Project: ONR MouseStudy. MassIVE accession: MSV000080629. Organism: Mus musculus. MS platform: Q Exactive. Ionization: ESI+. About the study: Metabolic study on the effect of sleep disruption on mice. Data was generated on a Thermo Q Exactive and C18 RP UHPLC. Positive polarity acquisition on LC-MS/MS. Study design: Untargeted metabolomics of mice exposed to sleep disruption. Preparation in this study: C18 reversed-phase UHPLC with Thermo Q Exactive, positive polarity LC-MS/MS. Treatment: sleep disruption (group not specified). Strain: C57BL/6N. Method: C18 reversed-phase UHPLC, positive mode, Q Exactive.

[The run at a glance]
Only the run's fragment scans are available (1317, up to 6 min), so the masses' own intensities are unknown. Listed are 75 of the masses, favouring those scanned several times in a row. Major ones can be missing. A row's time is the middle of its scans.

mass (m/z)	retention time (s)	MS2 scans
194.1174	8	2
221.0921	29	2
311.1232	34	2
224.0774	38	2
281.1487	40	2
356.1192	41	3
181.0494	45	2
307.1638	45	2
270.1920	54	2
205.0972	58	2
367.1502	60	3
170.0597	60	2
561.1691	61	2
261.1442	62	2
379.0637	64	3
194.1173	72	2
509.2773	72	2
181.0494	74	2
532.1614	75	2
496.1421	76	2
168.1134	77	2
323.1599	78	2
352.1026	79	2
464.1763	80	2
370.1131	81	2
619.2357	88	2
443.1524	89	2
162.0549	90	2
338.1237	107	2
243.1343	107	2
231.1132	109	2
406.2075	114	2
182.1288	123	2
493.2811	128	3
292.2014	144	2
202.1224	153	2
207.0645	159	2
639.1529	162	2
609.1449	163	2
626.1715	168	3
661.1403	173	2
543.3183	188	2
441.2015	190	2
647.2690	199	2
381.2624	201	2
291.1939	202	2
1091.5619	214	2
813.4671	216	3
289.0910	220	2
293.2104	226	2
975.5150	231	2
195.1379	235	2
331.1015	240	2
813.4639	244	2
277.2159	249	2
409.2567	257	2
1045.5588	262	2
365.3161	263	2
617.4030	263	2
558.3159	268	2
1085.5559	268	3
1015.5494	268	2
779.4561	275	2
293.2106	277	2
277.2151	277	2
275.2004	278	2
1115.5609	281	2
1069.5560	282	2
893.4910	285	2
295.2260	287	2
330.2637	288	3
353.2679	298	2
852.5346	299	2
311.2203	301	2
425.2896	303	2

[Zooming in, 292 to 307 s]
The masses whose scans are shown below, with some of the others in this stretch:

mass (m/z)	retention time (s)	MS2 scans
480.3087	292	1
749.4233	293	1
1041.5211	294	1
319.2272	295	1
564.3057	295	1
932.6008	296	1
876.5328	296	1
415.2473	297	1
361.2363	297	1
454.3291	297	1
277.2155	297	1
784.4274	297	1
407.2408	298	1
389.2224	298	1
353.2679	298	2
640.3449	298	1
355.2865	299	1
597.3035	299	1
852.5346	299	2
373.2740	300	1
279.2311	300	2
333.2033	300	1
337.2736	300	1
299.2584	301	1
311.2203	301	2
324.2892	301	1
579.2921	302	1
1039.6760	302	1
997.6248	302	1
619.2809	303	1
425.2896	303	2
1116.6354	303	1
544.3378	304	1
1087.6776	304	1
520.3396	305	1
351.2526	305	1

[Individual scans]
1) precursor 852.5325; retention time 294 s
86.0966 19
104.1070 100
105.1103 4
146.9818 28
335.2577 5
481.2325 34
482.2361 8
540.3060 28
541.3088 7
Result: Assigned ions: 146.9818 C2H5NaO4P+, 104.1070 C5H14NO+, 86.0966 C5H12N+. Ion formula probably C44H80NNaO11P+.

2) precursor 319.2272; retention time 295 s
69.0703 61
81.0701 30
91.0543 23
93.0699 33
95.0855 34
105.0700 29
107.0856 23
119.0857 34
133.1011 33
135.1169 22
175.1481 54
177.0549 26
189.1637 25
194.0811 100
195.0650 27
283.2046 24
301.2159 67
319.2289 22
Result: Mass differences fit H2O to 301.2159. Fragment formulas: 301.2159 C20H29O2+, 69.0703 C5H9+. Composition C20H31O3+; not identified further.

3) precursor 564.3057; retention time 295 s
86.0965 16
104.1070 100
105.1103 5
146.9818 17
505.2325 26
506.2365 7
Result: Mass differences fit C3H9N to 505.2325. Fragments: 505.2325 C25H39NaO7P+, 146.9818 C2H5NaO4P+, 104.1070 C5H14NO+, 86.0965 C5H12N+. Tentatively the lipid LPC 20:5 (C28H48NO7P, [M+Na]+).

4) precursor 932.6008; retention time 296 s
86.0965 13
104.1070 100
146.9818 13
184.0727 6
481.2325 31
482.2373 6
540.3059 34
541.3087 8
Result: Small ions: 104.1070 C5H14NO+, 86.0965 C5H12N+. Possible markers: 104.1070 (choline). Formula: undetermined. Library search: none.

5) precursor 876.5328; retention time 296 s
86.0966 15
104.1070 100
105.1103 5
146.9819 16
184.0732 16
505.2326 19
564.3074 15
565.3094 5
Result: Small ions: 104.1070 C5H14NO+, 86.0966 C5H12N+. Possible markers: 104.1070 (choline). Formula: undetermined. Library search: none.

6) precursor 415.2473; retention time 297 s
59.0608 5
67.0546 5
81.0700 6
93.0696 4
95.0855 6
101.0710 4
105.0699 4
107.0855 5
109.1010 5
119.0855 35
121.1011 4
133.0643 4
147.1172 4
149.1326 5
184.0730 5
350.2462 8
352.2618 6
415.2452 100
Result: Peaks explained: 149.1326 C11H17+, 119.0855 C9H11+, 109.1010 C8H13+, 107.0855 C8H11+, 95.0855 C7H11+, 81.0700 C6H9+. Ion formula probably C25H35O5+.

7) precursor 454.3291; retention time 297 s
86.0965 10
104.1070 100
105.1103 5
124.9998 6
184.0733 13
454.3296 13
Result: Fragments: 184.0733 C5H15NO4P+, 124.9998 C2H6O4P+, 104.1070 C5H14NO+, 86.0965 C5H12N+. Likely the lipid LPC O-14:0 (C22H48NO6P, [M+H]+).

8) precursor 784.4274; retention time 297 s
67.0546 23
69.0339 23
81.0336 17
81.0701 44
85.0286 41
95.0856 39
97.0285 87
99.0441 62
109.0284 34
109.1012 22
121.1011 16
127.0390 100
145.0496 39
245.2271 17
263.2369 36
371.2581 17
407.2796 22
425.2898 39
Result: Small ions: 95.0856 C7H11+, 85.0286 C4H5O2+, 81.0701 C6H9+, 69.0339 C4H5O+, 67.0546 C5H7+. Formula: undetermined. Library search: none.

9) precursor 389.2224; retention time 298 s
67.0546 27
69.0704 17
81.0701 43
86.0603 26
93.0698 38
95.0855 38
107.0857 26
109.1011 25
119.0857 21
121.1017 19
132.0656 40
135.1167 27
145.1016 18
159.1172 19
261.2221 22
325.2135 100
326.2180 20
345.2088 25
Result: Small ions: 132.0656 C5H10NO3+, 95.0855 C7H11+, 93.0698 C7H9+, 81.0701 C6H9+, 67.0546 C5H7+. Formula: undetermined. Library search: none.

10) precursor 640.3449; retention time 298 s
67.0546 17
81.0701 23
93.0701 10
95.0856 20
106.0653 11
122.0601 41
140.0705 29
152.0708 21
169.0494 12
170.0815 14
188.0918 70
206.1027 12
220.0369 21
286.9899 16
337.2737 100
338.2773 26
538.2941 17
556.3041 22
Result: Peaks explained: 337.2737 C21H37O3+, 188.0918 C8H14NO4+, 140.0705 C7H10NO2+, 122.0601 C7H8NO+. Likely formula C29H54NO12P ([M+H]+, ion C29H55NO12P+).
Possible structures for C29H54NO12P [M+H]+ (probability):
- CCCCCC=CCC=CCCCCCCCC(=O)OCC(O)COP(=O)(O)OCCNCC1(O)OCC(O)C(O)C1O 39%
- CCCCCC=CCC=CCCCCCCCC(=O)OC(CO)COP(=O)(O)OCCNCC1(O)OCC(O)C(O)C1O 27%
- Hexosyl LPE 18:2, CCCCCC=CCC=CCCCCCCCC(=O)OC(CO)COP(=O)(O)OCCNC1OC(CO)C(O)C(O)C1O 6%
- none of these 28%

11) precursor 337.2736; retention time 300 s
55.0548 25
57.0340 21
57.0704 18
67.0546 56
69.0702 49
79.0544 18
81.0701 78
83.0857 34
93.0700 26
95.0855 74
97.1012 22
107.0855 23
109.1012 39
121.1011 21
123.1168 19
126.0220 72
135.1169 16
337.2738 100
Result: Assigned ions: 95.0855 C7H11+, 81.0701 C6H9+. Tentatively the lipid MG 18:2 (C21H38O4, [M+H-H2O]+).

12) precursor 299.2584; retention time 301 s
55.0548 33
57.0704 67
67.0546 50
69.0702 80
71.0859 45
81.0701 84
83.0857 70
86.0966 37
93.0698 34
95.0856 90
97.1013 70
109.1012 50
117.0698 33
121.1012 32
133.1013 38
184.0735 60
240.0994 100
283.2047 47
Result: Small ions: 97.1013 C7H13+, 95.0856 C7H11+, 83.0857 C6H11+, 81.0701 C6H9+, 69.0702 C5H9+. Formula: undetermined. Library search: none.

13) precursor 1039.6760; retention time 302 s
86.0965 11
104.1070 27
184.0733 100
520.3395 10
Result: Peaks explained: 184.0733 C5H15NO4P+, 104.1070 C5H14NO+, 86.0965 C5H12N+. Ion formula probably C52H101N2O14P2+. Likely class: Glycerophospholipids.

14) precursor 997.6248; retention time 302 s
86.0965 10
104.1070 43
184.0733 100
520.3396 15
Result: Small ions: 104.1070 C5H14NO+, 86.0965 C5H12N+. Possible markers: 104.1070 (choline). Formula: undetermined. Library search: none.

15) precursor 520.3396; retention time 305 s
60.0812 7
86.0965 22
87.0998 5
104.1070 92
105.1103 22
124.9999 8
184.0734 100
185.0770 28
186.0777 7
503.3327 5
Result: Fragment formulas: 184.0734 C5H15NO4P+, 124.9999 C2H6O4P+, 104.1070 C5H14NO+, 86.0965 C5H12N+, 60.0812 C3H10N+. Lipid: LPC 18:2 (C26H50NO7P, [M+H]+).

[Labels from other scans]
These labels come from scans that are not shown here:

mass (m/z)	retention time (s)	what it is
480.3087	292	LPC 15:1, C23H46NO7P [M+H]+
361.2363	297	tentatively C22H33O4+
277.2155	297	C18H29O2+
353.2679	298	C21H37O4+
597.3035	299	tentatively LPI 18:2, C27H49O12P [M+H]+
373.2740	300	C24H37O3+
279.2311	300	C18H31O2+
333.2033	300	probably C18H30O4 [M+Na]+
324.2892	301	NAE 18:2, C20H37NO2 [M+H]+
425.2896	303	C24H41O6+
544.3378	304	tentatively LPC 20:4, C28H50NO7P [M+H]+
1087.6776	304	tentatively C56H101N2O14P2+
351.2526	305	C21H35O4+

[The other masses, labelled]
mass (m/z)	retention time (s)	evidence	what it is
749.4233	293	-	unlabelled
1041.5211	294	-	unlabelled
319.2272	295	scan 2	C20H31O3+
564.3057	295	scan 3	tentatively LPC 20:5, C28H48NO7P [M+Na]+
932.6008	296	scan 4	unlabelled
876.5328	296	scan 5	unlabelled
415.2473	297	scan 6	tentatively C25H35O5+
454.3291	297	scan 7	likely LPC O-14:0, C22H48NO6P [M+H]+
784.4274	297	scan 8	unlabelled
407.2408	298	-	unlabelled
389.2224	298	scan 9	unlabelled
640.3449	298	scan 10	probably C29H54NO12P [M+H]+
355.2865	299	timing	probably [M+H]+ of the molecule that gives 337.2736 (tentatively MG 18:2)
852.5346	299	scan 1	tentatively C44H80NNaO11P+
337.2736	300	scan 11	tentatively MG 18:2, C21H38O4 [M+H-H2O]+
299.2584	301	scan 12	unlabelled
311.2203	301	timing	probably [M+H]+ of the molecule that gives 333.2033 (C18H30O4)
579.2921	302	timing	probably [M+H-H2O]+ of the molecule that gives 597.3035 (tentatively LPI 18:2)
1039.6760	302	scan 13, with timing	probably [2M+H]+ of the molecule that gives 520.3396 (LPC 18:2)
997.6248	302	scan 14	unlabelled
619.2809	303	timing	probably [M+Na]+ of the molecule that gives 597.3035 (tentatively LPI 18:2)
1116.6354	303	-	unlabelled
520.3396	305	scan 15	LPC 18:2, C26H50NO7P [M+H]+

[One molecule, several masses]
- At 299 s, 3 masses probably come from one molecule, tentatively LPI 18:2 (C27H49O12P): 597.3035 [M+H]+, 619.2809 [M+Na]+ and 579.2921 [M+H-H2O]+.
- At 300 s, 2 masses probably come from one molecule, C18H30O4: 333.2033 [M+Na]+ and 311.2203 [M+H]+.
- At 300 s, 2 masses probably come from one molecule, tentatively MG 18:2 (C21H38O4): 337.2736 [M+H-H2O]+ and 355.2865 [M+H]+.
- At 305 s, 2 masses probably come from one molecule, LPC 18:2 (C26H50NO7P): 520.3396 [M+H]+ and 1039.6760 [2M+H]+.